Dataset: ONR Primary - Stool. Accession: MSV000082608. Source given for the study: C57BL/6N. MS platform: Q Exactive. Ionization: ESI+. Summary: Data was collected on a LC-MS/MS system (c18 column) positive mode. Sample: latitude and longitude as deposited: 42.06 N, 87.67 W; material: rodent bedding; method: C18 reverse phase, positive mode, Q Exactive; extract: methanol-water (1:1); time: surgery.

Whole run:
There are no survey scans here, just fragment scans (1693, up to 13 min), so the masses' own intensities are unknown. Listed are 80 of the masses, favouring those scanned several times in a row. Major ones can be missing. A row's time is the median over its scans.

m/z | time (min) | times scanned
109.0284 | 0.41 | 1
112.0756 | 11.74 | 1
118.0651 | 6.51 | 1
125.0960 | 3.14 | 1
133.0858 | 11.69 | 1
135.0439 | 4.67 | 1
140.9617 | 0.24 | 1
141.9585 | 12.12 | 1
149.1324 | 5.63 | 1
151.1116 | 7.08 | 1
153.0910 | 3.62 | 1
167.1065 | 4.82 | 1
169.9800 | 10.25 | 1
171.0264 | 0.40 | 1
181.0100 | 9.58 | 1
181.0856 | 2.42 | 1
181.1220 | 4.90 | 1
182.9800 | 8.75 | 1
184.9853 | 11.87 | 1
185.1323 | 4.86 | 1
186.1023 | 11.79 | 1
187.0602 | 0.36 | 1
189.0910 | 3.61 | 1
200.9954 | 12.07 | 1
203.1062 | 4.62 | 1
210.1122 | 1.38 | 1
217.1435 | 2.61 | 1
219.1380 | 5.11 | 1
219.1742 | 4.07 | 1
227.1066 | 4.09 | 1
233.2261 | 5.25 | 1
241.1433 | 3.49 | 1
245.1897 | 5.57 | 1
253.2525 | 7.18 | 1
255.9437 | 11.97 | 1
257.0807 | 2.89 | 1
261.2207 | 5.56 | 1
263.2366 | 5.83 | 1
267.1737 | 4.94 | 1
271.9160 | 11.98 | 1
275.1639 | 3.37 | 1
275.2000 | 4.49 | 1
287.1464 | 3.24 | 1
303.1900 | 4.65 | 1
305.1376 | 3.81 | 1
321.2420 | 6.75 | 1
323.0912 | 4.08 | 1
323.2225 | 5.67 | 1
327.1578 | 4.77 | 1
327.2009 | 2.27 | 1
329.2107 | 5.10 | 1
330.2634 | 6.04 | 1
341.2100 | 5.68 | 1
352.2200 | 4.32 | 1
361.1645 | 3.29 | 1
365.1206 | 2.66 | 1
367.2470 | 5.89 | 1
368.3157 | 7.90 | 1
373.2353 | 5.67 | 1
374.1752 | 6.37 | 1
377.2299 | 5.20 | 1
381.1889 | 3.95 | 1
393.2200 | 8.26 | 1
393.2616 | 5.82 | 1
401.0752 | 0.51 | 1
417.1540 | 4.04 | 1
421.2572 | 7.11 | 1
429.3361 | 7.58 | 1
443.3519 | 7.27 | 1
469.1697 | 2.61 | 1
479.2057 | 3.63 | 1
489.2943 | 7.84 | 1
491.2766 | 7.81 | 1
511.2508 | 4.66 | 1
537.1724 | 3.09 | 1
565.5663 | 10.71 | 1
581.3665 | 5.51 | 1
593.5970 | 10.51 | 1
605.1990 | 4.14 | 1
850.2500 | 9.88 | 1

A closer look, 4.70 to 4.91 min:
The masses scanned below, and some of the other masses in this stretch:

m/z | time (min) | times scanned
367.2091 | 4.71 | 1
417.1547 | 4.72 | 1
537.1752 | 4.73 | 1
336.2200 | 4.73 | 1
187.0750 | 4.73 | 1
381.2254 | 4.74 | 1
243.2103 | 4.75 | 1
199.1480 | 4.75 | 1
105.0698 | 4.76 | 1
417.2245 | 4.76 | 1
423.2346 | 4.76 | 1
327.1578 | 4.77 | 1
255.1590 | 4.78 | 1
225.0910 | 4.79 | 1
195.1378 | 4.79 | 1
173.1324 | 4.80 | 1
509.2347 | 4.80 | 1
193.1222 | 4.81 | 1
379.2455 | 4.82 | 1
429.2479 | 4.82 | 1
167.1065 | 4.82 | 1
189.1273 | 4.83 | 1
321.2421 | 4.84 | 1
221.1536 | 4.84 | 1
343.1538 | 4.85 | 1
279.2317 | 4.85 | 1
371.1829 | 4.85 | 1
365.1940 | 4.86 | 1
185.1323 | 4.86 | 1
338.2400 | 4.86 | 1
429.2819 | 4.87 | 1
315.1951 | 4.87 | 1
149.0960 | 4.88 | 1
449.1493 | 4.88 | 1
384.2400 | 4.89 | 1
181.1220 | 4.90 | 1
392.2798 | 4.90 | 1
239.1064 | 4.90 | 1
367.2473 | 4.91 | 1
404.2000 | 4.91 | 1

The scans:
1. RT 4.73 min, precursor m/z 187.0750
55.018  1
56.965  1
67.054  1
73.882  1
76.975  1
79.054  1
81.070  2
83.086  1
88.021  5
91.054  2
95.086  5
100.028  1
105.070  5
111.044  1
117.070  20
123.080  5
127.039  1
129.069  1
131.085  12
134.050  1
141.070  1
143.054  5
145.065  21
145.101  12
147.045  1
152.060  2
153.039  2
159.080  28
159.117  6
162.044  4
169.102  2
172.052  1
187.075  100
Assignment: Ion formula C12H11O2+; adduct and structure open. Confidence 1.00.
Fragment ions: 67.054: C5H7+ | 91.054: C7H7+ loss of C5H4O2 | 105.070: C8H9+ loss of C4H2O2 | 117.070: C9H9+ loss of C3H2O2 | 131.085: C10H11+ loss of C2O2 | 145.065: C10H9O+ loss of C2H2O | 159.080: C11H11O+ loss of CO | 187.075: precursor

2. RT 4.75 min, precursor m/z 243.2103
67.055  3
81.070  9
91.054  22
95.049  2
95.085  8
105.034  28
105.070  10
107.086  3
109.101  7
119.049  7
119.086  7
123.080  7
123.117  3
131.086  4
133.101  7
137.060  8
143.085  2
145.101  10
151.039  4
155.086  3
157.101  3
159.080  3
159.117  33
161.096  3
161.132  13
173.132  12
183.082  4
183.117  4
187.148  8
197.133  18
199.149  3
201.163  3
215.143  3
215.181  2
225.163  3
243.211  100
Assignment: Ion formula C18H27+; adduct and structure open. Confidence 0.98.
Fragment ions: 67.055: C5H7+ | 81.070: C6H9+ | 91.054: C7H7+ | 95.085: C7H11+ | 105.070: C8H9+ | 107.086: C8H11+ | 109.101: C8H13+ | 119.086: C9H11+ | 123.117: C9H15+ | 131.086: C10H11+ | 133.101: C10H13+ | 143.085: C11H11+ | 145.101: C11H13+ loss of C7H14 | 157.101: C12H13+ loss of C6H14 | 159.117: C12H15+ loss of C6H12 | 161.132: C12H17+ loss of C6H10 | 173.132: C13H17+ loss of C5H10 | 187.148: C14H19+ loss of C4H8 | 199.149: C15H19+ loss of C3H8 | 201.163: C15H21+ loss of C3H6 | 243.211: precursor

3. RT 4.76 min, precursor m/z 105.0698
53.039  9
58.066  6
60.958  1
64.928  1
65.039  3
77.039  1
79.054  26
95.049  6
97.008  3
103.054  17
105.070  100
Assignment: Ion formula C8H9+; adduct and structure open. May be an in-source fragment. Confidence 1.00.
Fragment ions: 53.039: C4H5+ loss of C4H4 | 65.039: C5H5+ loss of C3H4 | 79.054: C6H7+ loss of C2H2 | 105.070: precursor

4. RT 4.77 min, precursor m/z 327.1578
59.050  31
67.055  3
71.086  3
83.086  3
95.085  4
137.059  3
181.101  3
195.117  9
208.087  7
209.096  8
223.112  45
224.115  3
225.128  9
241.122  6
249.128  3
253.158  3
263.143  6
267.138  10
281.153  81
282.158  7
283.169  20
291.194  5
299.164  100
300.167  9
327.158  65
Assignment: Ion formula C20H23O4+; adduct and structure open. Confidence 1.00.
Fragment ions: 59.050: C3H7O+ | 195.117: C15H15+ | 209.096: C15H13O+ | 223.112: C16H15O+ | 225.128: C16H17O+ | 241.122: C16H17O2+ loss of C4H6O2 | 263.143: C19H19O+ loss of CH2O2 + H2O | 267.138: C18H19O2+ loss of C2H4O2 | 281.153: C19H21O2+ loss of CH2O2 | 283.169: C19H23O2+ loss of CO2 | 299.164: C19H23O3+ loss of CO | 327.158: precursor
Structure candidates, most likely first: CC12CCCC3(C)C1=C(OC2=O)C(=O)c1cc(C(C)(C)O)ccc13 as [M+H]+ (0.32) | Cc1c2c3c(cc(=O)c1C)CCC14C(=O)OC(CC1C)C(C2)C34O as [M+H]+ (0.06) | CC1(C(=O)O)CCCC2(C)C1=C(O)C(=O)c1cc(C(C)(C)O)ccc12 as [M+H-H2O]+ (0.05) | Cc1cc(=O)c(C)c2c3c1CC1C4CC(C)C(CC2)(C(=O)O4)C31O as [M+H]+ (0.05) | not listed (0.52)

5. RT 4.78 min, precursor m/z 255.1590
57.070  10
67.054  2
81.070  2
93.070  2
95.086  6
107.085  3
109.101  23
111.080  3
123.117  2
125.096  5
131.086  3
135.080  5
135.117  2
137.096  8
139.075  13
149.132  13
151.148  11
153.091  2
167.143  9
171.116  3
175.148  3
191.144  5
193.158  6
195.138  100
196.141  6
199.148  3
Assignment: Ion C14H23O4+, likely [M+H]+ of C14H22O4; structure open. Confidence 0.90.
Fragment ions: 57.070: C4H9+ | 95.086: C7H11+ | 109.101: C8H13+ | 125.096: C8H13O+ | 135.080: C9H11O+ | 137.096: C9H13O+ | 139.075: C8H11O2+ | 149.132: C11H17+ | 151.148: C11H19+ | 167.143: C11H19O+ loss of C3H4O3 | 191.144: C13H19O+ loss of CH2O2 + H2O | 193.158: C13H21O+ loss of CH2O3 | 195.138: C12H19O2+ loss of C2H4O2

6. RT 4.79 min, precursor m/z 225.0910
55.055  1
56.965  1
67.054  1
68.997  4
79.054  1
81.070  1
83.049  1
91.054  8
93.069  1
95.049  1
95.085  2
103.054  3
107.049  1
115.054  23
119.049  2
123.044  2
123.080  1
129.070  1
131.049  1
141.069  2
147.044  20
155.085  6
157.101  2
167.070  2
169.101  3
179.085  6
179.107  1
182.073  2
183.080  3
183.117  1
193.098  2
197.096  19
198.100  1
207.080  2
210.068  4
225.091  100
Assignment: Ion formula C15H13O2+; adduct and structure open. Confidence 1.00.
Fragment ions: 68.997: C3HO2+ | 91.054: C7H7+ | 103.054: C8H7+ | 115.054: C9H7+ | 119.049: C8H7O+ | 123.044: C7H7O2+ | 131.049: C9H7O+ loss of C6H6O | 141.069: C11H9+ loss of C4H4O2 | 147.044: C9H7O2+ loss of C6H6 | 155.085: C12H11+ loss of C3H2O2 | 169.101: C13H13+ loss of C2O2 | 179.085: C14H11+ loss of CH2O2 | 183.080: C13H11O+ loss of C2H2O | 197.096: C14H13O+ loss of CO | 207.080: C15H11O+ loss of H2O | 210.068: C14H10O2+• | 225.091: precursor

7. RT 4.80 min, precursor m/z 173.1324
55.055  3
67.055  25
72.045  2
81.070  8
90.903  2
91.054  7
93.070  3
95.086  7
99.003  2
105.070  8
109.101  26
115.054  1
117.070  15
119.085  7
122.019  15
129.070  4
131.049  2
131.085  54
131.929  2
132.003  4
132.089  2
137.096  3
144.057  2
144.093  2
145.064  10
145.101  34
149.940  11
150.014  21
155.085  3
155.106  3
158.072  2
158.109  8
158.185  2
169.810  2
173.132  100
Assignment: Ion formula C13H17+; adduct and structure open. Confidence 0.99.
Fragment ions: 55.055: C4H7+ | 67.055: C5H7+ | 81.070: C6H9+ loss of C7H8 | 91.054: C7H7+ loss of C6H10 | 93.070: C7H9+ loss of C6H8 | 95.086: C7H11+ loss of C6H6 | 105.070: C8H9+ loss of C5H8 | 109.101: C8H13+ loss of C5H4 | 117.070: C9H9+ loss of C4H8 | 119.085: C9H11+ loss of C4H6 | 129.070: C10H9+ loss of C3H8 | 131.085: C10H11+ loss of C3H6 | 145.101: C11H13+ loss of C2H4 | 158.109: C12H14+• | 173.132: precursor

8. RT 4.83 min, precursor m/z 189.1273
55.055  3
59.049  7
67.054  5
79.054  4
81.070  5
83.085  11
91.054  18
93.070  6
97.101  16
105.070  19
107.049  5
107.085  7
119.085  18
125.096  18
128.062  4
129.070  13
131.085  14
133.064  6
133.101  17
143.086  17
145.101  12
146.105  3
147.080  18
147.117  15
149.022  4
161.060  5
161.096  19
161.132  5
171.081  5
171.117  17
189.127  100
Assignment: Ion formula C13H17O+; adduct and structure open. Confidence 1.00.
Fragment ions: 55.055: C4H7+ | 59.049: C3H7O+ | 67.054: C5H7+ | 79.054: C6H7+ | 81.070: C6H9+ | 83.085: C6H11+ | 91.054: C7H7+ loss of C6H10O | 93.070: C7H9+ loss of C6H8O | 97.101: C7H13+ loss of C6H4O | 105.070: C8H9+ loss of C5H8O | 107.049: C7H7O+ loss of C6H10 | 107.085: C8H11+ loss of C5H6O | 119.085: C9H11+ loss of C4H6O | 125.096: C8H13O+ loss of C5H4 | 128.062: C10H8+• | 129.070: C10H9+ loss of C3H8O | 131.085: C10H11+ loss of C3H6O | 133.064: C9H9O+ loss of C4H8 | 133.101: C10H13+ loss of C3H4O | 143.086: C11H11+ loss of C2H6O | 145.101: C11H13+ loss of C2H4O | 147.080: C10H11O+ loss of C3H6 | 147.117: C11H15+ loss of C2H2O | 161.096: C11H13O+ loss of C2H4 | 161.132: C12H17+ loss of CO | 171.117: C13H15+ loss of H2O | 189.127: precursor

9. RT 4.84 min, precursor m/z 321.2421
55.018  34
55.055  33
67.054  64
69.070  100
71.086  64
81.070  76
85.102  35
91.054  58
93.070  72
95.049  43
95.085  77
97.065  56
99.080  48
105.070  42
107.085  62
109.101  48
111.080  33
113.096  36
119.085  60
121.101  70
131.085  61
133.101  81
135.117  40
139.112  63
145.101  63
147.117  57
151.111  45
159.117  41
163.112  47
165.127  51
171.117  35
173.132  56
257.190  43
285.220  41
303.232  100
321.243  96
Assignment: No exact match. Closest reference: FA 18:4 ([M+H]+ 277.2162), shifted by +44.0262 (+C2H4O). 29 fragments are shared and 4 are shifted. So [M+H]+ of C20H32O3. The link is tentative.
Fragment ions: 55.018: C3H3O+ | 55.055: C4H7+ | 67.054: C5H7+ | 69.070: C5H9+ | 71.086: C5H11+ | 81.070: C6H9+ | 85.102: C6H13+ | 91.054: C7H7+ | 93.070: C7H9+ | 95.049: C6H7O+ | 95.085: C7H11+ | 97.065: C6H9O+ | 99.080: C6H11O+ | 105.070: C8H9+ | 107.085: C8H11+ | 109.101: C8H13+ | 111.080: C7H11O+ | 113.096: C7H13O+ | 119.085: C9H11+ | 121.101: C9H13+ | 131.085: C10H11+ | 133.101: C10H13+ | 135.117: C10H15+ | 139.112: C9H15O+ | 145.101: C11H13+ | 147.117: C11H15+ | 151.111: C10H15O+ | 159.117: C12H15+ | 163.112: C11H15O+ | 165.127: C11H17O+ | 171.117: C13H15+ | 303.232: C20H31O2+ loss of H2O | 321.243: precursor

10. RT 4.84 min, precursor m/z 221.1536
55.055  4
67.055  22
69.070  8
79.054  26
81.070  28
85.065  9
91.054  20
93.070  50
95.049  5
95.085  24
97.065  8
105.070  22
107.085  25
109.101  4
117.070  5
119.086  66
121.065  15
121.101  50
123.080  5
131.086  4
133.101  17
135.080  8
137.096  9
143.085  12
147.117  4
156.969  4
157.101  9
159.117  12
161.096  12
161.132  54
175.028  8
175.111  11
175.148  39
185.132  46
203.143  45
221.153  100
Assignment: Ion formula C14H21O2+; adduct and structure open. Confidence 1.00.
Fragment ions: 55.055: C4H7+ | 67.055: C5H7+ | 69.070: C5H9+ | 79.054: C6H7+ | 81.070: C6H9+ | 85.065: C5H9O+ | 91.054: C7H7+ | 93.070: C7H9+ | 95.049: C6H7O+ | 95.085: C7H11+ | 97.065: C6H9O+ | 105.070: C8H9+ | 107.085: C8H11+ | 109.101: C8H13+ | 117.070: C9H9+ | 119.086: C9H11+ | 121.065: C8H9O+ | 121.101: C9H13+ | 123.080: C8H11O+ loss of C6H10O | 131.086: C10H11+ loss of C4H10O2 | 133.101: C10H13+ loss of C4H8O2 | 135.080: C9H11O+ loss of C5H10O | 137.096: C9H13O+ loss of C5H8O | 143.085: C11H11+ | 147.117: C11H15+ loss of C3H6O2 | 157.101: C12H13+ | 159.117: C12H15+ loss of C2H6O2 | 161.096: C11H13O+ loss of C3H8O | 161.132: C12H17+ loss of C2H4O2 | 175.111: C12H15O+ loss of C2H6O | 175.148: C13H19+ loss of CH2O2 | 185.132: C14H17+ loss of 2 H2O | 203.143: C14H19O+ loss of H2O | 221.153: precursor

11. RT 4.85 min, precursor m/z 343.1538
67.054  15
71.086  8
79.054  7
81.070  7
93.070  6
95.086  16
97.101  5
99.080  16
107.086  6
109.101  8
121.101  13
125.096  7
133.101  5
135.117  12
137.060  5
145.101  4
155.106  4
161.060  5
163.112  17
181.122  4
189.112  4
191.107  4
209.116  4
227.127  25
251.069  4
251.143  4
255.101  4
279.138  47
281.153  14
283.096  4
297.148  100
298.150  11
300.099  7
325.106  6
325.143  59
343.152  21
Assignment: Ion formula C20H23O5+; adduct and structure open. Confidence 1.00.
Fragment ions: 67.054: C5H7+ | 71.086: C5H11+ | 79.054: C6H7+ | 81.070: C6H9+ | 93.070: C7H9+ | 95.086: C7H11+ | 97.101: C7H13+ | 99.080: C6H11O+ | 107.086: C8H11+ | 109.101: C8H13+ | 121.101: C9H13+ | 125.096: C8H13O+ | 133.101: C10H13+ | 135.117: C10H15+ | 137.060: C8H9O2+ | 161.060: C10H9O2+ | 163.112: C11H15O+ | 189.112: C9H17O4+ | 209.116: C12H17O3+ | 227.127: C12H19O4+ | 279.138: C19H19O2+ loss of CH2O2 + H2O | 281.153: C19H21O2+ loss of CH2O3 | 283.096: C17H15O4+ loss of C3H8O | 297.148: C19H21O3+ loss of CH2O2 | 325.143: C20H21O4+ loss of H2O | 343.152: precursor

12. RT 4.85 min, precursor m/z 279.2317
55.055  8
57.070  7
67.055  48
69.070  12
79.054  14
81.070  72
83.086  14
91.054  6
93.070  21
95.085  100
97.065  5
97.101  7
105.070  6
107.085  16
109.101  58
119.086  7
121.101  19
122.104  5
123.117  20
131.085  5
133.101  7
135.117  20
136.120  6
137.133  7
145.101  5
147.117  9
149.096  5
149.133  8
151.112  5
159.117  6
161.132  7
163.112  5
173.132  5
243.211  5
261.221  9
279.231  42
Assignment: Ion formula C18H31O2+; adduct and structure open. Confidence 1.00.
Fragment ions: 55.055: C4H7+ | 57.070: C4H9+ | 67.055: C5H7+ | 69.070: C5H9+ | 79.054: C6H7+ | 81.070: C6H9+ | 83.086: C6H11+ | 91.054: C7H7+ | 93.070: C7H9+ | 95.085: C7H11+ | 97.065: C6H9O+ | 97.101: C7H13+ | 105.070: C8H9+ | 107.085: C8H11+ | 109.101: C8H13+ | 119.086: C9H11+ | 121.101: C9H13+ | 123.117: C9H15+ | 131.085: C10H11+ | 133.101: C10H13+ | 135.117: C10H15+ | 137.133: C10H17+ | 145.101: C11H13+ | 147.117: C11H15+ | 149.096: C10H13O+ | 149.133: C11H17+ | 151.112: C10H15O+ | 161.132: C12H17+ | 163.112: C11H15O+ | 243.211: C18H27+ loss of 2 H2O | 261.221: C18H29O+ loss of H2O | 279.231: precursor

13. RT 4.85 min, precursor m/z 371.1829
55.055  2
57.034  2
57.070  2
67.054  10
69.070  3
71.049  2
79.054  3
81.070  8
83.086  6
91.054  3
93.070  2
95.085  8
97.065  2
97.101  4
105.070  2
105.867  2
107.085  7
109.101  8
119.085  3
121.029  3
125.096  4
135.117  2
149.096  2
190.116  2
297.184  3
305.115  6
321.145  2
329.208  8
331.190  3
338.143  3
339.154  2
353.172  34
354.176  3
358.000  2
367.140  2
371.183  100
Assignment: Ion C20H28NaO5+, likely [M+Na]+ of C20H28O5; structure open. Confidence 0.98.
Fragment ions: 55.055: C4H7+ | 57.034: C3H5O+ | 57.070: C4H9+ | 67.054: C5H7+ | 69.070: C5H9+ | 71.049: C4H7O+ | 79.054: C6H7+ | 81.070: C6H9+ | 83.086: C6H11+ | 91.054: C7H7+ | 93.070: C7H9+ | 95.085: C7H11+ | 97.065: C6H9O+ | 97.101: C7H13+ | 105.070: C8H9+ | 107.085: C8H11+ | 109.101: C8H13+ | 119.085: C9H11+ | 121.029: C7H5O2+ | 125.096: C8H13O+ | 135.117: C10H15+ | 149.096: C10H13O+ | 297.184: C20H25O2+ | 331.190: C20H27O4+ loss of HNaO | 353.172: C20H26NaO4+ loss of H2O | 371.183: precursor

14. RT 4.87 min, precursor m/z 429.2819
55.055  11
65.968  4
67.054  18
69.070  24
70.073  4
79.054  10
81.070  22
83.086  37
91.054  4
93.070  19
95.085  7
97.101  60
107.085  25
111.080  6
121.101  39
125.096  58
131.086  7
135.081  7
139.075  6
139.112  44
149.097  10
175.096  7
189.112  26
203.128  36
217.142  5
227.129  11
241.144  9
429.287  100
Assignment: Fragments with one fitting formula: 139.112 C9H15O+, 139.075 C8H11O2+, 135.081 C9H11O+, 131.086 C10H11+, 125.096 C8H13O+, 121.101 C9H13+, 111.080 C7H11O+, 107.085 C8H11+, 97.101 C7H13+, 95.085 C7H11+, 93.070 C7H9+, 91.054 C7H7+, 83.086 C6H11+, 81.070 C6H9+, 79.054 C6H7+, 69.070 C5H9+, 67.054 C5H7+, 55.055 C4H7+.

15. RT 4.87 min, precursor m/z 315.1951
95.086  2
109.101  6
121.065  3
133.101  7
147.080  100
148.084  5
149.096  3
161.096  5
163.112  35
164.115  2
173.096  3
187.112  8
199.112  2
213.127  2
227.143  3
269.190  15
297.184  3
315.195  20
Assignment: Ion formula C20H27O3+; adduct and structure open. Confidence 1.00.
Fragment ions: 109.101: C8H13+ | 133.101: C10H13+ | 147.080: C10H11O+ | 161.096: C11H13O+ | 163.112: C11H15O+ | 187.112: C13H15O+ | 269.190: C19H25O+ loss of CH2O2 | 315.195: precursor

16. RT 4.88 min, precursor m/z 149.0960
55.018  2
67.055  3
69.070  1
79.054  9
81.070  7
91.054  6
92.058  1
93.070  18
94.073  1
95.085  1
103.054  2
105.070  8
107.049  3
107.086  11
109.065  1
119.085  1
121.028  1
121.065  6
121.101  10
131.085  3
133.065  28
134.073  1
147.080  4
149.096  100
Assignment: Ion formula C10H13O+; adduct and structure open. Confidence 1.00.
Fragment ions: 55.018: C3H3O+ loss of C7H10 | 67.055: C5H7+ loss of C5H6O | 69.070: C5H9+ loss of C5H4O | 79.054: C6H7+ loss of C4H6O | 81.070: C6H9+ loss of C4H4O | 91.054: C7H7+ loss of C3H6O | 93.070: C7H9+ loss of C3H4O | 95.085: C7H11+ loss of C3H2O | 103.054: C8H7+ loss of C2H6O | 105.070: C8H9+ loss of C2H4O | 107.049: C7H7O+ loss of C3H6 | 107.086: C8H11+ loss of C2H2O | 119.085: C9H11+ loss of CH2O | 121.065: C8H9O+ loss of C2H4 | 121.101: C9H13+ loss of CO | 131.085: C10H11+ loss of H2O | 133.065: C9H9O+ loss of CH4 | 149.096: precursor

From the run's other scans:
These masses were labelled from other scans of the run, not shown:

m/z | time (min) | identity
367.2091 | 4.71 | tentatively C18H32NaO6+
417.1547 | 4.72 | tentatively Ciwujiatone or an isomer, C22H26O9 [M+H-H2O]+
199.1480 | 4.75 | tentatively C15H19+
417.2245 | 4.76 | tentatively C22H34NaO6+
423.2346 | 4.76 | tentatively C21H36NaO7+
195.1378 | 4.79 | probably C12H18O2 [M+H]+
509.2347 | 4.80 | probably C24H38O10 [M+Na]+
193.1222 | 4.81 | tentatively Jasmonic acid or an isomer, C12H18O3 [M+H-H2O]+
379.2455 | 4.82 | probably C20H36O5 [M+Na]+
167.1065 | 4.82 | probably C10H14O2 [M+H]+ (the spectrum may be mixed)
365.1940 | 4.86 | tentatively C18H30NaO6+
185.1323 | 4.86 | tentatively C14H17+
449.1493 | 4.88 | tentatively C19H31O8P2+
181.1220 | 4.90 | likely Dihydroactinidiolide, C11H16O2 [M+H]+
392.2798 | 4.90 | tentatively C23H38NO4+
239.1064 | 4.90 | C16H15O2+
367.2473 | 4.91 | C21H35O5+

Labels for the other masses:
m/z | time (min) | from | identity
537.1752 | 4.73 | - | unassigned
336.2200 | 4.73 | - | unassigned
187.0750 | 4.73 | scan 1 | C12H11O2+
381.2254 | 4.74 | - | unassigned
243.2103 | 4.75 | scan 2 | C18H27+
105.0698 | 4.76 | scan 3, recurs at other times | C8H9+ (perhaps background, or a peak's tail)
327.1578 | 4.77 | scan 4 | C20H23O4+
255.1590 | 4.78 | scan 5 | probably C14H22O4 [M+H]+
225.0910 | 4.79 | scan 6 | C15H13O2+
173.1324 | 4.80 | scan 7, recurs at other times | C13H17+ (perhaps background, or a peak's tail)
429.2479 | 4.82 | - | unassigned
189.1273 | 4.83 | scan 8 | C13H17O+
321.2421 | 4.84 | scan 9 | probably C20H32O3 [M+H]+
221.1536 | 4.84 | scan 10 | C14H21O2+
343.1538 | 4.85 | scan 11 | C20H23O5+
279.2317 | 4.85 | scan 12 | C18H31O2+
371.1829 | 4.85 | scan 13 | probably C20H28O5 [M+Na]+
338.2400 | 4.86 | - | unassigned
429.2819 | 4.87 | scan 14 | unassigned
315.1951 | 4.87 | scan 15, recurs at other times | C20H27O3+ (perhaps background, or a peak's tail)
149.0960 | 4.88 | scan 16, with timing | probably [M+H-H2O]+ of the molecule that gives 167.1065 (C10H14O2)
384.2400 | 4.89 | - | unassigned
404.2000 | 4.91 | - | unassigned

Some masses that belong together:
- At 4.82 min, 2 masses probably come from one molecule, C10H14O2: 167.1065 [M+H]+ and 149.0960 [M+H-H2O]+.